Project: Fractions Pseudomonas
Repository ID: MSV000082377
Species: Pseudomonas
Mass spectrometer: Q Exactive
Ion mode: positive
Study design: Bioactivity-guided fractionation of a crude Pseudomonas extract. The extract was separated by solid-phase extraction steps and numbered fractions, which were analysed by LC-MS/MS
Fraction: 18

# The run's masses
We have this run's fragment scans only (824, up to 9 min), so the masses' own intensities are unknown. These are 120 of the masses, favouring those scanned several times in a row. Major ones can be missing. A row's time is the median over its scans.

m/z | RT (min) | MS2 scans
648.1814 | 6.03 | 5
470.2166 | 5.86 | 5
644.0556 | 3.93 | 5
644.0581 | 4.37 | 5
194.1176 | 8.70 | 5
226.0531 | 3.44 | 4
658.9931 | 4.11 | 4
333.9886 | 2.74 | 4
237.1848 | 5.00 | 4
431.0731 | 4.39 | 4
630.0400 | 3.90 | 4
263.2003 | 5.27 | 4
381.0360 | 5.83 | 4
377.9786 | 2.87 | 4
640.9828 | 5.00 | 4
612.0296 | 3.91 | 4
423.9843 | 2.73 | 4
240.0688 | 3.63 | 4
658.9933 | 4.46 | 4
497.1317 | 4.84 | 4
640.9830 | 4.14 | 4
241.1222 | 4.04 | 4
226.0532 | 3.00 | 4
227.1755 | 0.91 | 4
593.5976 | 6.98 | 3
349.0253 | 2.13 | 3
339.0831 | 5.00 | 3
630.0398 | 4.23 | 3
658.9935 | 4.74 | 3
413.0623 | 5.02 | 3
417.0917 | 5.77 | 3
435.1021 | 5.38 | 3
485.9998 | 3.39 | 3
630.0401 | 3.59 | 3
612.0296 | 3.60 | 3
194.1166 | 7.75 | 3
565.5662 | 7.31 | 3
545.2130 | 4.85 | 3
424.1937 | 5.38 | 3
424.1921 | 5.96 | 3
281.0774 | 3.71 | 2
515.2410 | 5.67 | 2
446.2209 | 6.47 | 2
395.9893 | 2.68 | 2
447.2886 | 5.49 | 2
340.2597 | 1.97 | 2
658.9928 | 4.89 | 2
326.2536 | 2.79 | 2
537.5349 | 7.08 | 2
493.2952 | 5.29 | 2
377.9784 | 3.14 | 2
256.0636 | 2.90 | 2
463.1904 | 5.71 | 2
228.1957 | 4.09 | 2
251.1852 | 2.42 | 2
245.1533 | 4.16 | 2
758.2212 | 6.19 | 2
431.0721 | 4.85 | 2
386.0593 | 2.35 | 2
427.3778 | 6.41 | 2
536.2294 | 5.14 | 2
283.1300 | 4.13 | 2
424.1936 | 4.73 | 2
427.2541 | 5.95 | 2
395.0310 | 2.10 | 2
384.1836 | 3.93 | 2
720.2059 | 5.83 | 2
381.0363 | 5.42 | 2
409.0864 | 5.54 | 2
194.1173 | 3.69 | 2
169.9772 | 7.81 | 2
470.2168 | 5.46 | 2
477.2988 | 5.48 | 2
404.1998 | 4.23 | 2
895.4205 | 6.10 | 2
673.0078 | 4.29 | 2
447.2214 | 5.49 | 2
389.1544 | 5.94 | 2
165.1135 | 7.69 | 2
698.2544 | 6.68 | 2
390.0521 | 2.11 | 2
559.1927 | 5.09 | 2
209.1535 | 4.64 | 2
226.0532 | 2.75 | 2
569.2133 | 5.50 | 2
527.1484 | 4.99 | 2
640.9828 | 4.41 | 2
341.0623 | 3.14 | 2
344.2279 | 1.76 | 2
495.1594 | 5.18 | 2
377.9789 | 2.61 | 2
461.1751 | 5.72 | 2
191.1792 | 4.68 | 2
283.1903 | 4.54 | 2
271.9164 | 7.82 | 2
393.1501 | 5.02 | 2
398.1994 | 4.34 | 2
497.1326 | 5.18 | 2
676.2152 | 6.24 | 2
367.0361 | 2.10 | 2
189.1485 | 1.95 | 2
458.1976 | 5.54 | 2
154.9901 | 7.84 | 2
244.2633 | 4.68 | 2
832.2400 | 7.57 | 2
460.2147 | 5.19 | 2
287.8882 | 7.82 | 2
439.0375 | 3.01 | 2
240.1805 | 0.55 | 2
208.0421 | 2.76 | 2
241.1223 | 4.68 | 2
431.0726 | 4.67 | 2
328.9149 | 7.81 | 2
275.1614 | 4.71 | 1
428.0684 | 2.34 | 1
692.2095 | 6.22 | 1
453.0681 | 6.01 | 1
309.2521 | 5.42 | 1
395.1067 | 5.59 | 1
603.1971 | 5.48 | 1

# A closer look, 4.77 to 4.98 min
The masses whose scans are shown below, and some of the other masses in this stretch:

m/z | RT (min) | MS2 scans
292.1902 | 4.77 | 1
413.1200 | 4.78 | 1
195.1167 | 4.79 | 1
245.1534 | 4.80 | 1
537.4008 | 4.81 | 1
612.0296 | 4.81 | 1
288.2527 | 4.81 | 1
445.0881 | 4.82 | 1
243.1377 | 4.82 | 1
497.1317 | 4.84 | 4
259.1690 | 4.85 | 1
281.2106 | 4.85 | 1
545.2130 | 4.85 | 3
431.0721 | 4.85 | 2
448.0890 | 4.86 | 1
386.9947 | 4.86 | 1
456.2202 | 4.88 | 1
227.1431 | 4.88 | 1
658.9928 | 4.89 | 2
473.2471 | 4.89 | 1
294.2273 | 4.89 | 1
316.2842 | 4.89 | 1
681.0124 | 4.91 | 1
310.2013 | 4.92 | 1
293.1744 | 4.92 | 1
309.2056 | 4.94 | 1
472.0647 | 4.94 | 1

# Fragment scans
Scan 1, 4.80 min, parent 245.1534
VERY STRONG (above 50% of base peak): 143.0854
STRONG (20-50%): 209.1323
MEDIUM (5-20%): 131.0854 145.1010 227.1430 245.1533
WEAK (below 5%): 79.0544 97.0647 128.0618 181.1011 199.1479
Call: Composition C16H21O2+; not identified further. Estimated probability 1.00.
Assigned peaks:
- m/z 245.1533 C16H21O2+ precursor
- m/z 227.1430 C16H19O+ (H2O lost)
- m/z 209.1323 C16H17+ (2 H2O lost)
- m/z 145.1010 C11H13+ (C5H8O2 lost)
- m/z 143.0854 C11H11+ (C5H10O2 lost)
- m/z 131.0854 C10H11+ (C6H10O2 lost)

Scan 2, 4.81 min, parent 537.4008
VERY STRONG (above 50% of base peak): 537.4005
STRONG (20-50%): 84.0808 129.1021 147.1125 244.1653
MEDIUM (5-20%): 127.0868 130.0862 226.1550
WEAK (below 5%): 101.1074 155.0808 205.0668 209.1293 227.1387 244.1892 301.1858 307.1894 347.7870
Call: Tentative composition C29H53N4O5+. Estimated probability 0.64.
Assigned peaks:
- m/z 537.4005 C29H53N4O5+ precursor
- m/z 307.1894 C18H27O4+
- m/z 301.1858 C13H25N4O4+
- m/z 244.1653 C11H22N3O3+
- m/z 226.1550 C11H20N3O2+
- m/z 155.0808 C7H11N2O2+
- m/z 147.1125 C6H15N2O2+
- m/z 130.0862 C6H12NO2+
- m/z 129.1021 C6H13N2O+
- m/z 127.0868 C6H11N2O+
- m/z 101.1074 C5H13N2+
- m/z 84.0808 C5H10N+

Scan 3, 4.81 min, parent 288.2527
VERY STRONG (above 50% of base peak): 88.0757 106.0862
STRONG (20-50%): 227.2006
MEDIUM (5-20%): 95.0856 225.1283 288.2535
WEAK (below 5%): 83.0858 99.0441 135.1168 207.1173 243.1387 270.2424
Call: Neutral formula C16H33NO3 ([M+H]+); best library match Lauryl diethanolamide, SMILES C(O)CN(CCO)C(=O)CCCCCCCCCCC. Chain, branch and double-bond positions are not determined.
Assigned peaks:
- m/z 288.2535 C16H34NO3+ precursor
- m/z 270.2424 C16H32NO2+ (H2O lost)
- m/z 227.2006 C14H27O2+ (C2H7NO lost)
- m/z 106.0862 C4H12NO2+ (C12H22O lost)
- m/z 95.0856 C7H11+
- m/z 88.0757 C4H10NO+
- m/z 83.0858 C6H11+

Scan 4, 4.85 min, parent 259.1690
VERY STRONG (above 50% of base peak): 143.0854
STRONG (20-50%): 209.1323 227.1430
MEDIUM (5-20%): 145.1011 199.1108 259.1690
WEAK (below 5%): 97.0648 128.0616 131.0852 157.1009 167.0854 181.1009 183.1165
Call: Composition C17H23O2+; not identified further. Estimated probability 1.00.
Assigned peaks:
- m/z 259.1690 C17H23O2+ precursor
- m/z 227.1430 C16H19O+ (CH4O lost)
- m/z 209.1323 C16H17+
- m/z 199.1108 C14H15O+ (C3H8O lost)
- m/z 181.1009 C14H13+
- m/z 145.1011 C11H13+ (C6H10O2 lost)
- m/z 143.0854 C11H11+ (C6H12O2 lost)
- m/z 131.0852 C10H11+ (C7H12O2 lost)

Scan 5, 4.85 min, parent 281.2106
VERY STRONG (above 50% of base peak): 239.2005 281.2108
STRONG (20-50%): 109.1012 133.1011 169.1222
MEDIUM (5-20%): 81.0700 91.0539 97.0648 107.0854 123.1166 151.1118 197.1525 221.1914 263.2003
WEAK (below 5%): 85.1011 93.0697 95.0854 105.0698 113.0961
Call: Composition C17H29O3+; not identified further. Estimated probability 0.99.
Assigned peaks:
- m/z 281.2108 C17H29O3+ precursor
- m/z 263.2003 C17H27O2+ (H2O lost)
- m/z 239.2005 C15H27O2+ (C2H2O lost)
- m/z 197.1525 C12H21O2+ (C5H8O lost)
- m/z 169.1222 C10H17O2+ (C7H12O lost)
- m/z 151.1118 C10H15O+ (C7H14O2 lost)
- m/z 133.1011 C10H13+ (C7H16O3 lost)
- m/z 123.1166 C9H15+ (C8H14O3 lost)
- m/z 113.0961 C7H13O+ (C10H16O2 lost)
- m/z 109.1012 C8H13+ (C9H16O3 lost)
- m/z 107.0854 C8H11+ (C9H18O3 lost)
- m/z 105.0698 C8H9+ (C9H20O3 lost)
- m/z 97.0648 C6H9O+ (C11H20O2 lost)
- m/z 91.0539 C7H7+ (C10H22O3 lost)
- m/z 81.0700 C6H9+

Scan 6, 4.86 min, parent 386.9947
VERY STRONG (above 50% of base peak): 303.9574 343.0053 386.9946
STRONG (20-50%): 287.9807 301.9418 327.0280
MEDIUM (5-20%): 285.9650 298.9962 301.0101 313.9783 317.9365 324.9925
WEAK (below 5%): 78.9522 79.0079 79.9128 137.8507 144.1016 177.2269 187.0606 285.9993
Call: C13H11N2O8S2+ fits the precursor's mass; [M+H]+ of C13H10N2O8S2. Structure not assigned.
Assigned peaks:
- m/z 386.9946 C13H11N2O8S2+ precursor
- m/z 343.0053 C12H11N2O6S2+ (CO2 lost)
- m/z 327.0280 C12H11N2O7S+ (COS lost)
- m/z 313.9783 C11H8NO6S2+ (C2H3NO2 lost)
- m/z 303.9574 C9H6NO7S2+ (C4H5NO lost)
- m/z 298.9962 C10H7N2O7S+ (C3H4OS lost)
- m/z 287.9807 C9H6NO8S+ (C4H5NS lost)

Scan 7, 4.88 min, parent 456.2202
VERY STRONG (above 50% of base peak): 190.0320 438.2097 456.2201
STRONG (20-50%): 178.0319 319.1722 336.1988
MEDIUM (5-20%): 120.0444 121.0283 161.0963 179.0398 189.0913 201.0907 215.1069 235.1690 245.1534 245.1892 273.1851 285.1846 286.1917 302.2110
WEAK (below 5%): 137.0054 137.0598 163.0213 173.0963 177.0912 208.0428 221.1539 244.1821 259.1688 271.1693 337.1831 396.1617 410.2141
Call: Likely formula C26H33NO4S ([M+H]+, ion C26H34NO4S+). Estimated probability 0.79.
Assigned peaks:
- m/z 456.2201 C26H34NO4S+ precursor
- m/z 438.2097 C26H32NO3S+ (H2O lost)
- m/z 337.1831 C19H29O3S+ (C7H5NO lost)
- m/z 336.1988 C19H30NO2S+ (C7H4O2 lost)
- m/z 319.1722 C19H27O2S+ (C7H7NO2 lost)
- m/z 302.2110 C19H28NO2+ (C7H6O2S lost)
- m/z 286.1917 C19H26O2+•
- m/z 285.1846 C19H25O2+ (C7H9NO2S lost)
- m/z 273.1851 C18H25O2+ (C8H9NO2S lost)
- m/z 245.1892 C17H25O+
- m/z 245.1534 C16H21O2+
- m/z 235.1690 C15H23O2+
- m/z 221.1539 C14H21O2+
- m/z 215.1069 C14H15O2+
- m/z 201.0907 C13H13O2+
- m/z 190.0320 C10H8NOS+
- m/z 189.0913 C12H13O2+
- m/z 178.0319 C9H8NOS+
- m/z 177.0912 C11H13O2+
- m/z 173.0963 C12H13O+
- m/z 161.0963 C11H13O+
- m/z 121.0283 C7H5O2+
- m/z 120.0444 C7H6NO+

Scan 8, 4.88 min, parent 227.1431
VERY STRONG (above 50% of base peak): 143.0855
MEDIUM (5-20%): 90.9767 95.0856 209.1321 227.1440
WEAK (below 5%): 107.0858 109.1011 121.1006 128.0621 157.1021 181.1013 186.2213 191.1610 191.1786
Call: Composition C16H19O+; not identified further. Estimated probability 1.00.
Assigned peaks:
- m/z 227.1440 C16H19O+ precursor
- m/z 209.1321 C16H17+ (H2O lost)
- m/z 143.0855 C11H11+ (C5H8O lost)
- m/z 95.0856 C7H11+ (C9H8O lost)

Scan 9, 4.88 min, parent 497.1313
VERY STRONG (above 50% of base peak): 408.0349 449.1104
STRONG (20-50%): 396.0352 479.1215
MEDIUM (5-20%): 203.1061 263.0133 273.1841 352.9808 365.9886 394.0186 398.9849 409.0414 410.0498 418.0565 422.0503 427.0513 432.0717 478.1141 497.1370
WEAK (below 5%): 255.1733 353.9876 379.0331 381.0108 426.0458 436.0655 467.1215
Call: Ranked ion formulas (unconfirmed): C24H25N4O4S2+ 0.11. Losses from the precursor: H2O to 479.1215.

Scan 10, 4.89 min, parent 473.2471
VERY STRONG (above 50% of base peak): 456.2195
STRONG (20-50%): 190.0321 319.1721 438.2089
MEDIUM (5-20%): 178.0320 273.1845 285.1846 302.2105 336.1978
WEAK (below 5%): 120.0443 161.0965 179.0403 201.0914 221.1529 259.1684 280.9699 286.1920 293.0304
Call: Comes out with scan 7, and together they fit one molecule, C26H33NO4S, as [M+H]+ there and [M+NH4]+ here. That would make the ion C26H37N2O4S+.
Assigned peaks:
- m/z 456.2195 C26H34NO4S+ (NH3 lost)
- m/z 438.2089 C26H32NO3S+ (H2O + NH3 lost)
- m/z 336.1978 C19H30NO2S+ (C7H7NO2 lost)
- m/z 319.1721 C19H27O2S+ (C7H10N2O2 lost)
- m/z 302.2105 C19H28NO2+ (C7H9NO2S lost)
- m/z 285.1846 C19H25O2+ (C7H12N2O2S lost)
- m/z 273.1845 C18H25O2+
- m/z 190.0321 C10H8NOS+
- m/z 178.0320 C9H8NOS+

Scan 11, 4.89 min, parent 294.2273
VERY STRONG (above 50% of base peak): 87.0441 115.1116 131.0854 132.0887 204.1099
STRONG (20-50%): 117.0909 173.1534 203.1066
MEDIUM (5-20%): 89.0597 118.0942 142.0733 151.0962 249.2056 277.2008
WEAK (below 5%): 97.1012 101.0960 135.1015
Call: Likely formula C14H28O5 ([M+NH4]+, ion C14H32NO5+). Estimated probability 0.91.
Assigned peaks:
- m/z 277.2008 C14H29O5+ (NH3 lost)
- m/z 249.2056 C13H29O4+ (CH3NO lost)
- m/z 173.1534 C10H21O2+ (C4H11NO3 lost)
- m/z 151.0962 C6H15O4+ (C8H17NO lost)
- m/z 131.0854 C10H11+
- m/z 117.0909 C6H13O2+ (C8H19NO3 lost)
- m/z 115.1116 C7H15O+ (C7H17NO4 lost)
- m/z 89.0597 C4H9O2+
- m/z 87.0441 C4H7O2+

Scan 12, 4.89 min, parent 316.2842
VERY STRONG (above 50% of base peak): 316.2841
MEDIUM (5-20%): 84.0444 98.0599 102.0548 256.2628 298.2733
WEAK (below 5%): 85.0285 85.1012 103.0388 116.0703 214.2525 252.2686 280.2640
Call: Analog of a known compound (CCCCCCCCCCCCCCNC(CCC(=O)O)C(=O)O); mass difference -27.9949, -CO. That gives C18H37NO3 ([M+H]+). The scaffold is a hypothesis.
Assigned peaks:
- m/z 316.2841 C18H38NO3+ precursor
- m/z 298.2733 C18H36NO2+ (H2O lost)
- m/z 280.2640 C18H34NO+ (2 H2O lost)
- m/z 252.2686 C17H34N+ (CH2O2 + H2O lost)
- m/z 214.2525 C14H32N+ (C4H6O3 lost)
- m/z 116.0703 C5H10NO2+
- m/z 103.0388 C4H7O3+
- m/z 102.0548 C4H8NO2+
- m/z 98.0599 C5H8NO+
- m/z 85.1012 C6H13+
- m/z 85.0285 C4H5O2+
- m/z 84.0444 C4H6NO+

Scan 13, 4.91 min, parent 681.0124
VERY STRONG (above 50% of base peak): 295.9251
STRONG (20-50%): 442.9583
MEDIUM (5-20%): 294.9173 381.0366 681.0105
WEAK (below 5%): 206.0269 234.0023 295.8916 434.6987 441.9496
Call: Likely inorganic or metal-containing ion. Estimated probability 0.65.

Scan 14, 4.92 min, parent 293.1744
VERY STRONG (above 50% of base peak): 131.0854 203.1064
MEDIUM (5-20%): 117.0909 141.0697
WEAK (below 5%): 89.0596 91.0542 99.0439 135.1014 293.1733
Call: Likely formula C17H24O4 ([M+H]+, ion C17H25O4+). Estimated probability 0.95.
Assigned peaks:
- m/z 293.1733 C17H25O4+ precursor
- m/z 203.1064 C13H15O2+ (C4H10O2 lost)
- m/z 141.0697 C11H9+
- m/z 131.0854 C10H11+ (C7H14O4 lost)
- m/z 117.0909 C6H13O2+ (C11H12O2 lost)

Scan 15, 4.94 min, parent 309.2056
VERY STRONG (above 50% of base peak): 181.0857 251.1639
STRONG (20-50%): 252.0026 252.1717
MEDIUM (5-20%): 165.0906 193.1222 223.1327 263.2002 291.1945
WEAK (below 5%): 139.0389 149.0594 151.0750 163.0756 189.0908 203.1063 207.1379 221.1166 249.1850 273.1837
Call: Tentative composition C18H29O4+. Estimated probability 0.83.
Assigned peaks:
- m/z 291.1945 C18H27O3+ (H2O lost)
- m/z 263.2002 C17H27O2+ (CH2O2 lost)
- m/z 252.1717 C15H24O3+•
- m/z 251.1639 C15H23O3+ (C3H6O lost)
- m/z 223.1327 C13H19O3+ (C5H10O lost)
- m/z 221.1166 C13H17O3+ (C5H12O lost)
- m/z 193.1222 C12H17O2+ (C6H12O2 lost)
- m/z 181.0857 C10H13O3+ (C8H16O lost)
- m/z 165.0906 C10H13O2+ (C8H16O2 lost)
- m/z 163.0756 C10H11O2+ (C8H18O2 lost)

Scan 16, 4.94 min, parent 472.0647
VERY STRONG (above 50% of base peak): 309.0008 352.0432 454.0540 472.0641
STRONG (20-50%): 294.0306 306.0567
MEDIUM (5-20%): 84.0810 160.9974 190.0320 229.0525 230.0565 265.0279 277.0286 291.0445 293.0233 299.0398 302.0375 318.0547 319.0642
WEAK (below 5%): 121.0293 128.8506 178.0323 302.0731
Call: Ranked ion formulas (unconfirmed): C17H18N3O11S+ 0.08. Losses from the precursor: H2O to 454.0540. By mass alone: 84.0810 C5H10N+.

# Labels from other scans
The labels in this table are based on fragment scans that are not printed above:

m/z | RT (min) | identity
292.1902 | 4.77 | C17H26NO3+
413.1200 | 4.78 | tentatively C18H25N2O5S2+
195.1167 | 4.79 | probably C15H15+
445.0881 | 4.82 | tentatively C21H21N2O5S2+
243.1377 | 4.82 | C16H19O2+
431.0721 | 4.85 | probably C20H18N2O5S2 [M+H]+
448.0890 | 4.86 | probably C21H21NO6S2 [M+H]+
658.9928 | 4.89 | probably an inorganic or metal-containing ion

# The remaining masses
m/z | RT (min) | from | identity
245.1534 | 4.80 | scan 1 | C16H21O2+
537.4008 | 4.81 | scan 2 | tentatively C29H53N4O5+
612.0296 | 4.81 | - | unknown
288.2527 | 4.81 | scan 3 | putatively Lauryl diethanolamide or an isomer, C16H33NO3 [M+H]+, usually a lab contaminant
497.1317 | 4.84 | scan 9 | unknown
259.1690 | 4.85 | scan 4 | C17H23O2+
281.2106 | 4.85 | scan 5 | C17H29O3+
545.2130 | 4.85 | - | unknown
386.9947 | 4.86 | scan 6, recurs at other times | probably C13H10N2O8S2 [M+H]+ (perhaps background, or a peak's tail)
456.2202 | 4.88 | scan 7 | probably C26H33NO4S [M+H]+
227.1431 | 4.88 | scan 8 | C16H19O+
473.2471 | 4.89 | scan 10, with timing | probably [M+NH4]+ of the molecule that gives 456.2202 (C26H33NO4S)
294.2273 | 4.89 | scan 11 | probably C14H28O5 [M+NH4]+
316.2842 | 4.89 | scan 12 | probably C18H37NO3 [M+H]+
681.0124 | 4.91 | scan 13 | probably an inorganic or metal-containing ion
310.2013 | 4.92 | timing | probably [M+NH4]+ of the molecule that gives 293.1744 (C17H24O4)
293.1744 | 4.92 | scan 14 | probably C17H24O4 [M+H]+
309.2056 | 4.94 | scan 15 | tentatively C18H29O4+
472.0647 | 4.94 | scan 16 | unknown

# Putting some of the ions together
- At 4.88 min, 2 masses probably come from one molecule, C26H33NO4S: 456.2202 [M+H]+ and 473.2471 [M+NH4]+.
- At 4.92 min, 2 masses probably come from one molecule, C17H24O4: 293.1744 [M+H]+ and 310.2013 [M+NH4]+.